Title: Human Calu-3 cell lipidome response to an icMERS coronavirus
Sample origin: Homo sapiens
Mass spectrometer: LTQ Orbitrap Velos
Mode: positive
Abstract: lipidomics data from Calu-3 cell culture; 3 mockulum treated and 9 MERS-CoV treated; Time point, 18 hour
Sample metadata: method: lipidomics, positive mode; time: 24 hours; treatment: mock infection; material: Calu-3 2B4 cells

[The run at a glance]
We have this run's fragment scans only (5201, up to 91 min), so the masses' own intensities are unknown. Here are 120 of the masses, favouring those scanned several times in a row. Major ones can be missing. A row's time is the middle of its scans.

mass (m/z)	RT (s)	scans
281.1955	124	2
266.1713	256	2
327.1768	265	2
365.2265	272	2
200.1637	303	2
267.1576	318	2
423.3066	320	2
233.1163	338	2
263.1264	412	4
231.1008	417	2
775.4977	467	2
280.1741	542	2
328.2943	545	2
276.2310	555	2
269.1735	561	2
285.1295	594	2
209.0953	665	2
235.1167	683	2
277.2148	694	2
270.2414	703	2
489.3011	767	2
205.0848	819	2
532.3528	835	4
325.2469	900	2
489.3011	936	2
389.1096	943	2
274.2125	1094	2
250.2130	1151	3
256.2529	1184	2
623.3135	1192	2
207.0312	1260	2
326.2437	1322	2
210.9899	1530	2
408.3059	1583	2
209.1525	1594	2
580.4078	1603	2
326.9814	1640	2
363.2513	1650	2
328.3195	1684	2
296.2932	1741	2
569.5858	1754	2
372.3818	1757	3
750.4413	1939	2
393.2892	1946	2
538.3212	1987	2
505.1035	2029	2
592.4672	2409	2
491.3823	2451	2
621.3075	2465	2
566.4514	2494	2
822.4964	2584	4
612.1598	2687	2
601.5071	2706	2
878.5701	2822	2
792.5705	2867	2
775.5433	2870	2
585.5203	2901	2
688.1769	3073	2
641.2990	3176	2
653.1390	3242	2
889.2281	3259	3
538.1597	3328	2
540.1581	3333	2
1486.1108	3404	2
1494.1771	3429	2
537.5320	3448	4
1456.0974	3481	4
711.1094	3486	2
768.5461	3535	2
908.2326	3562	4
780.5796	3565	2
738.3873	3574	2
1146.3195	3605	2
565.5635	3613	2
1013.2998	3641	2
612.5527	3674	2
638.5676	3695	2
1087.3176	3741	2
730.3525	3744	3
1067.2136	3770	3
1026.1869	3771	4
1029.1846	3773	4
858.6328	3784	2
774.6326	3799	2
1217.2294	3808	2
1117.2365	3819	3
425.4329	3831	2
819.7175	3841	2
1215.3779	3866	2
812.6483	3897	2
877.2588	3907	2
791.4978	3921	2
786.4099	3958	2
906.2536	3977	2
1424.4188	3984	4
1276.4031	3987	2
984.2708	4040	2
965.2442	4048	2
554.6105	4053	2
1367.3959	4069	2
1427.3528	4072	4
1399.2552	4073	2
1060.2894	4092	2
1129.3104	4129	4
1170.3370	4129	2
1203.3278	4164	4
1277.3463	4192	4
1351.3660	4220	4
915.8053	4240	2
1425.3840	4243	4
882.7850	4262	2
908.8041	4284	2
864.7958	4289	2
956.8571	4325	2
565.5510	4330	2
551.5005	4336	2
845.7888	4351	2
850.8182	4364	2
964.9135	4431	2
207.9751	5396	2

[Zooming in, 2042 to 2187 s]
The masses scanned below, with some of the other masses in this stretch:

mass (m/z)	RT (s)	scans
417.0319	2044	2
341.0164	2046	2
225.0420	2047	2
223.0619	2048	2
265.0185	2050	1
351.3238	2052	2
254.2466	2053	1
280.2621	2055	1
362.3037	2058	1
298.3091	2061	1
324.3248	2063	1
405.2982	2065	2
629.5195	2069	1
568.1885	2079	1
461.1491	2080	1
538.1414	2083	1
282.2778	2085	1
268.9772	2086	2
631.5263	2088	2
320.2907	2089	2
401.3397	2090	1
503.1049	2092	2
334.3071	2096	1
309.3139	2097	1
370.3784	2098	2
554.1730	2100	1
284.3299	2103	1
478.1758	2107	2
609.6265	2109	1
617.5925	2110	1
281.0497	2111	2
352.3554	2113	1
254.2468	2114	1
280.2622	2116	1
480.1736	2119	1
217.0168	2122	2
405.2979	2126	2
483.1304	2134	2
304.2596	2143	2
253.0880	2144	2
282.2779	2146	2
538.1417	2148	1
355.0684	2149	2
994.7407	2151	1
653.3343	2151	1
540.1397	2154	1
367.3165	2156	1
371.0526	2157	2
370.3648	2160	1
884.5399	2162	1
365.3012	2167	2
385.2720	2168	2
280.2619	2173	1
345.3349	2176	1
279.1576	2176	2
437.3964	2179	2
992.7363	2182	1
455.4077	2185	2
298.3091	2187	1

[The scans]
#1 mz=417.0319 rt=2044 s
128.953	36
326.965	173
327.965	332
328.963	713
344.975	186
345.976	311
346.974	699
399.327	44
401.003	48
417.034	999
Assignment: Likely inorganic or metal-containing ion. Estimated probability 0.80.

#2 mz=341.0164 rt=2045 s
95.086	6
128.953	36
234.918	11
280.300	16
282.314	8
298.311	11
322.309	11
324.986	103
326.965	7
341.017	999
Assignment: Likely inorganic or metal-containing ion. Estimated probability 0.80.

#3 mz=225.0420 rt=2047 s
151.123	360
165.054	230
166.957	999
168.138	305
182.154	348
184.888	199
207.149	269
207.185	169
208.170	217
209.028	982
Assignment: Unknown.

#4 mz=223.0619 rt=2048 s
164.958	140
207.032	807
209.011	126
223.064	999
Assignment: Likely siloxane background ion. Estimated probability 0.95.

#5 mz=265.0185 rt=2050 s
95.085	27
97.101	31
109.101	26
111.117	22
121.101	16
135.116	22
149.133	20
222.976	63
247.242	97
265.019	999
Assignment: No annotation.

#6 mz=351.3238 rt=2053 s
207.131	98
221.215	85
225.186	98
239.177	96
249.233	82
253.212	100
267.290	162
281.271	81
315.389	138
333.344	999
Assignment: Ion formula C23H43O2+; adduct and structure open. A better scan would help confirm this. Much of the strong signal is not assigned to this ion.

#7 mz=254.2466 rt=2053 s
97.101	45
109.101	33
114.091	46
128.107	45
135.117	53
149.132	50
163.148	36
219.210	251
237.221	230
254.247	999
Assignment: Ion C16H32NO+, likely [M+H]+ of C16H31NO; structure open. Estimated probability 0.91. Class: Fatty Acyls.
Peak formulas, by exact mass: 254.247 precursor; 237.221 C16H29O+ (NH3 lost); 219.210 C16H27+ (H2O + NH3 lost); 135.117 C10H15+; 128.107 C7H14NO+ (C9H18 lost); 114.091 C6H12NO+ (C10H20 lost); 109.101 C8H13+ (C8H19NO lost); 97.101 C7H13+ (C9H19NO lost)

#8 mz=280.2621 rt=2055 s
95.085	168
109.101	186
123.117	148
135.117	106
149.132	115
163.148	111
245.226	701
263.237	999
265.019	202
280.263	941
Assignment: Ion formula C18H34NO+; adduct and structure open. Estimated probability 1.00.
Peak formulas, by exact mass: 280.263 precursor; 263.237 C18H31O+ (NH3 lost); 245.226 C18H29+ (H2O + NH3 lost); 163.148 C12H19+ (C6H15NO lost); 149.132 C11H17+ (C7H17NO lost); 135.117 C10H15+ (C8H19NO lost); 123.117 C9H15+ (C9H19NO lost); 109.101 C8H13+ (C10H21NO lost); 95.085 C7H11+ (C11H23NO lost)

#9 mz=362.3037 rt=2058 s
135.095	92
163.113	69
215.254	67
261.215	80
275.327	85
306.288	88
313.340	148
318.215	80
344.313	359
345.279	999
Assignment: Ion formula C23H40NO2+; adduct and structure open. Estimated probability 0.97.
Peak formulas, by exact mass: 345.279 C23H37O2+ (NH3 lost)

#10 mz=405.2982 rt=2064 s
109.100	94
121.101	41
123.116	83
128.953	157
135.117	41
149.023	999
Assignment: Ion C25H41O4+, likely [M+H]+ of C25H40O4; structure open. Estimated probability 0.71.
Peak formulas, by exact mass: 149.023 C8H5O3+; 135.117 C10H15+; 123.116 C9H15+; 121.101 C9H13+; 109.100 C8H13+

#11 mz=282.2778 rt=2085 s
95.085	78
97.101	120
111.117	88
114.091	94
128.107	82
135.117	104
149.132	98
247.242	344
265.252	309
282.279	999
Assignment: C18H35NO, seen as [M+H]+: FA 18:1 amide.
Peak formulas, by exact mass: 282.279 precursor; 265.252 C18H33O+ (NH3 lost); 247.242 C18H31+ (H2O + NH3 lost); 149.132 C11H17+; 135.117 C10H15+; 128.107 C7H14NO+ (C11H22 lost); 114.091 C6H12NO+ (C12H24 lost); 111.117 C8H15+ (C10H21NO lost); 97.101 C7H13+ (C11H23NO lost); 95.085 C7H11+ (C11H25NO lost)

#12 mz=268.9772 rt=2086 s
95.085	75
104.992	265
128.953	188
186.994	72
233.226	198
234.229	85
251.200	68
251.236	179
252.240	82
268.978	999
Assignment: Not annotated.

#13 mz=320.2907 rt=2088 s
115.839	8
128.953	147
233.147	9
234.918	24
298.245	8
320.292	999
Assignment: Tentative composition C19H39NNaO+. Another ion of the same compound would help confirm this.

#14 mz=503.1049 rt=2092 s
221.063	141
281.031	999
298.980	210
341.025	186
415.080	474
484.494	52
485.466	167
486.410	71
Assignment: Likely siloxane background ion. A better scan would help confirm this. Estimated probability 0.93.

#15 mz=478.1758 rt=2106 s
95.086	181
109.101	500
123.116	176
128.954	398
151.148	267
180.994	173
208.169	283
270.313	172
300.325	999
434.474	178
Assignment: Small ions: 151.148 C11H19+, 123.116 C9H15+, 109.101 C8H13+, 95.086 C7H11+.

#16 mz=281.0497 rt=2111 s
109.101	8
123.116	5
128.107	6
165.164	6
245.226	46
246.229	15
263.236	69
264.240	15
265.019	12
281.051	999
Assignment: Not annotated.

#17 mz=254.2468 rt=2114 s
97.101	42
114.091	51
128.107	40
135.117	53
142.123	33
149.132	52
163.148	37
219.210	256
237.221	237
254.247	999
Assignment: Ion C16H32NO+, likely [M+H]+ of C16H31NO; structure open. Estimated probability 0.91.
Peak formulas, by exact mass: 254.247 precursor; 237.221 C16H29O+ (NH3 lost); 219.210 C16H27+ (H2O + NH3 lost); 142.123 C8H16NO+ (C8H16 lost); 135.117 C10H15+; 128.107 C7H14NO+ (C9H18 lost); 114.091 C6H12NO+ (C10H20 lost); 97.101 C7H13+ (C9H19NO lost)

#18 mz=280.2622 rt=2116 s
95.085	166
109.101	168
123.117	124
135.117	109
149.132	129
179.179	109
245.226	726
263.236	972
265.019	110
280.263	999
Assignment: Ion formula C18H34NO+; adduct and structure open. Estimated probability 1.00.
Peak formulas, by exact mass: 280.263 precursor; 263.236 C18H31O+ (NH3 lost); 245.226 C18H29+ (H2O + NH3 lost); 179.179 C13H23+ (C5H11NO lost); 149.132 C11H17+ (C7H17NO lost); 135.117 C10H15+ (C8H19NO lost); 123.117 C9H15+ (C9H19NO lost); 109.101 C8H13+ (C10H21NO lost); 95.085 C7H11+ (C11H23NO lost)

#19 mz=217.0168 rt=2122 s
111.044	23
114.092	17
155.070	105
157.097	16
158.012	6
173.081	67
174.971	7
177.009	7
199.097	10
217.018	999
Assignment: Small ions: 111.044 C6H7O2+.

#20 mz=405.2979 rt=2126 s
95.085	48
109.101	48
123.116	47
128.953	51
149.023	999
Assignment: Tentative composition C25H41O4+. A better scan would help confirm this. Estimated probability 0.75.
Peak formulas, by exact mass: 149.023 C8H5O3+; 123.116 C9H15+; 109.101 C8H13+; 95.085 C7H11+

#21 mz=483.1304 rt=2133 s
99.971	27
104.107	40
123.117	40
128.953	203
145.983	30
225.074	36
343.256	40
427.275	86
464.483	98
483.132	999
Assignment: Small ions: 123.117 C9H15+, 104.107 C5H14NO+.

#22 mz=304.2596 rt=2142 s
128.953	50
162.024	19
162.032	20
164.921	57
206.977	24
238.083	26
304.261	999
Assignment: Tentative composition C18H35NNaO+. Another ion of the same compound would help confirm this.

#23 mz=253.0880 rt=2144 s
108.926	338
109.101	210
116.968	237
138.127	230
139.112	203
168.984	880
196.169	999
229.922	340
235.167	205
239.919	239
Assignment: Small ions: 139.112 C9H15O+, 109.101 C8H13+.

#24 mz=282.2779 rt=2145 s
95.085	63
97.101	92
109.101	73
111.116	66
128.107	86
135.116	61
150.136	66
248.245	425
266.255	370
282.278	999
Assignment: Ion formula C18H36NO+; adduct and structure open.

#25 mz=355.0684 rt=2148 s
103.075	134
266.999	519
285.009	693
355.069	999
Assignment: Likely siloxane background ion. Estimated probability 0.95.

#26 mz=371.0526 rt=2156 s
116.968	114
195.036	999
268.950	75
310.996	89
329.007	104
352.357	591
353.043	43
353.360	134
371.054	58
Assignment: Likely metal adduct ion. A better scan would help confirm this. Estimated probability 0.76.

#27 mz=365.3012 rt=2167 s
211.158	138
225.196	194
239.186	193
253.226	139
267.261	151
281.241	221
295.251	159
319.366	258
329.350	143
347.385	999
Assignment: Tentative composition C21H42NaO3+. Another ion of the same compound would help confirm this. Much of the strong signal is not assigned to this ion.

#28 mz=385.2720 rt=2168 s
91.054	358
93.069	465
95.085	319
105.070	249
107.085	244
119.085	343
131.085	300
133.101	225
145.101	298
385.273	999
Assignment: Ion formula C25H37O3+; adduct and structure open. Estimated probability 1.00.
Peak formulas, by exact mass: 385.273 precursor; 145.101 C11H13+; 133.101 C10H13+; 131.085 C10H11+; 119.085 C9H11+; 107.085 C8H11+; 105.070 C8H9+; 95.085 C7H11+; 93.069 C7H9+; 91.054 C7H7+

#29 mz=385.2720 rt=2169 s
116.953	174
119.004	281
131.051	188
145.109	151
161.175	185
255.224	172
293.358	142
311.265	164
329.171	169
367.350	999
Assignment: Ion formula C25H37O3+; adduct and structure open. A better scan would help confirm this. Much of the strong signal is not assigned to this ion.

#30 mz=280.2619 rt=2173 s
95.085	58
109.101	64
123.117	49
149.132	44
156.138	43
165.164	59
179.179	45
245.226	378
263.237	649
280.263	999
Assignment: Ion formula C18H34NO+; adduct and structure open. Estimated probability 1.00.
Peak formulas, by exact mass: 280.263 precursor; 263.237 C18H31O+ (NH3 lost); 245.226 C18H29+ (H2O + NH3 lost); 179.179 C13H23+ (C5H11NO lost); 165.164 C12H21+ (C6H13NO lost); 156.138 C9H18NO+ (C9H16 lost); 149.132 C11H17+ (C7H17NO lost); 123.117 C9H15+ (C9H19NO lost); 109.101 C8H13+ (C10H21NO lost); 95.085 C7H11+ (C11H23NO lost)

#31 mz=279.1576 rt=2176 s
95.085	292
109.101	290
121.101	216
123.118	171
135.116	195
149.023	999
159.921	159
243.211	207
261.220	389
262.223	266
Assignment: Ion C16H23O4+, likely [M+H]+ of C16H22O4; structure open. A better scan would help confirm this. Estimated probability 0.76.
Possible structures for C16H22O4 [M+H]+ (probability): Octyl hydrogen phthalate, CCCCCCCCOC(=O)c1ccccc1C(=O)O (17%); Diisobutyl phthalate, CC(C)COC(=O)c1ccccc1C(=O)OCC(C)C (5%); Dibutyl phthalate, CCCCOC(=O)c1ccccc1C(=O)OCCCC (5%); not listed (73%)
Peak formulas, by exact mass: 149.023 C8H5O3+ (C8H18O lost); 135.116 C10H15+ (C6H8O4 lost); 123.118 C9H15+ (C7H8O4 lost); 121.101 C9H13+ (C7H10O4 lost); 109.101 C8H13+ (C8H10O4 lost); 95.085 C7H11+ (C9H12O4 lost)

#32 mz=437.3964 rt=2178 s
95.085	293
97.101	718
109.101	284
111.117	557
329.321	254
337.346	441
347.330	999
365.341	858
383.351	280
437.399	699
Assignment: Tentative composition C28H53O3+. Estimated probability 0.72.
Peak formulas, by exact mass: 437.399 precursor; 383.351 C24H47O3+ (C4H6 lost); 365.341 C24H45O2+ (C4H8O lost); 347.330 C24H43O+ (C4H10O2 lost); 337.346 C23H45O+ (C5H8O2 lost); 111.117 C8H15+; 109.101 C8H13+; 97.101 C7H13+; 95.085 C7H11+

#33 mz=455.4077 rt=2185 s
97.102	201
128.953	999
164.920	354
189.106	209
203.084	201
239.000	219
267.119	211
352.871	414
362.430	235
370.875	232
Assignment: Tentative composition C28H55O4+. A better scan would help confirm this.

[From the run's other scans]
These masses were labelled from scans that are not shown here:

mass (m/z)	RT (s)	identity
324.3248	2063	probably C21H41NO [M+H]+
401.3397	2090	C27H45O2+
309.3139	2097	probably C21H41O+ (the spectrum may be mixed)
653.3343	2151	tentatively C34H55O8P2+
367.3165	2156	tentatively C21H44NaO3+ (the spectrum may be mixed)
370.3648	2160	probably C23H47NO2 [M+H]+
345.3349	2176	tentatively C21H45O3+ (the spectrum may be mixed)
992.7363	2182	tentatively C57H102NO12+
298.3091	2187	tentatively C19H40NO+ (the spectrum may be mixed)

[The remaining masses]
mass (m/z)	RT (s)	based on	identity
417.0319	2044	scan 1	probably an inorganic or metal-containing ion
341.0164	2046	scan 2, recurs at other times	probably an inorganic or metal-containing ion (perhaps background, or a peak's tail)
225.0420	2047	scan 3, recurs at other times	not assigned (perhaps background, or a peak's tail)
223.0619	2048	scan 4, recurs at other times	probably a siloxane background ion (perhaps background, or a peak's tail)
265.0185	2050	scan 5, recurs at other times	not assigned (perhaps background, or a peak's tail)
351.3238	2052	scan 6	probably C23H43O2+ (the spectrum may be mixed)
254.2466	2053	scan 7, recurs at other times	probably C16H31NO [M+H]+ (perhaps background, or a peak's tail)
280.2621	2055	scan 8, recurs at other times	C18H34NO+ (perhaps background, or a peak's tail)
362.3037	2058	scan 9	C23H40NO2+
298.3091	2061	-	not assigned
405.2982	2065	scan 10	probably C25H40O4 [M+H]+
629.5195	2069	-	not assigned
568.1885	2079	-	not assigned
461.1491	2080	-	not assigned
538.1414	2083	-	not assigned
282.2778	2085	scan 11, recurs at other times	putatively FA 18:1 amide, C18H35NO [M+H]+, usually a lab contaminant (perhaps background, or a peak's tail)
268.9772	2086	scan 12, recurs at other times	not assigned (perhaps background, or a peak's tail)
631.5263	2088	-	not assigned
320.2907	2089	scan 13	tentatively C19H39NNaO+
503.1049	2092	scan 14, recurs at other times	probably a siloxane background ion (perhaps background, or a peak's tail)
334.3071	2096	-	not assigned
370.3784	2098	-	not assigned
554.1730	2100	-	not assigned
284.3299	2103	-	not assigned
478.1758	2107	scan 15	not assigned
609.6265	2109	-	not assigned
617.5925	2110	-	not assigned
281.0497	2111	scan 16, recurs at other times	not assigned (perhaps background, or a peak's tail)
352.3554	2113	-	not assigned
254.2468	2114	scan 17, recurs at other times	probably C16H31NO [M+H]+ (perhaps background, or a peak's tail)
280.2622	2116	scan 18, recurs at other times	C18H34NO+ (perhaps background, or a peak's tail)
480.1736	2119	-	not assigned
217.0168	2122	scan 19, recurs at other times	not assigned (perhaps background, or a peak's tail)
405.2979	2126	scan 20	tentatively C25H41O4+
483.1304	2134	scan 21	not assigned
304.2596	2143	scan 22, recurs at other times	tentatively C18H35NNaO+ (perhaps background, or a peak's tail)
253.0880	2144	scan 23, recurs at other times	not assigned (perhaps background, or a peak's tail)
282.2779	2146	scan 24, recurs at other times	probably C18H36NO+ (perhaps background, or a peak's tail)
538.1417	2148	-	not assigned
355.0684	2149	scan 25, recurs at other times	probably a siloxane background ion (perhaps background, or a peak's tail)
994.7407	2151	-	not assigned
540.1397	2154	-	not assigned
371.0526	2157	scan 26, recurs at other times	probably a metal adduct ion (perhaps background, or a peak's tail)
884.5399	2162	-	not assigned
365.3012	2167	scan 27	tentatively C21H42NaO3+ (the spectrum may be mixed)
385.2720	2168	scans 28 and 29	C25H37O3+
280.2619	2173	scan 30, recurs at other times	C18H34NO+ (perhaps background, or a peak's tail)
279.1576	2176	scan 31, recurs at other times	probably C16H22O4 [M+H]+ (perhaps background, or a peak's tail)
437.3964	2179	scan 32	tentatively C28H53O3+
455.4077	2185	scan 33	tentatively C28H55O4+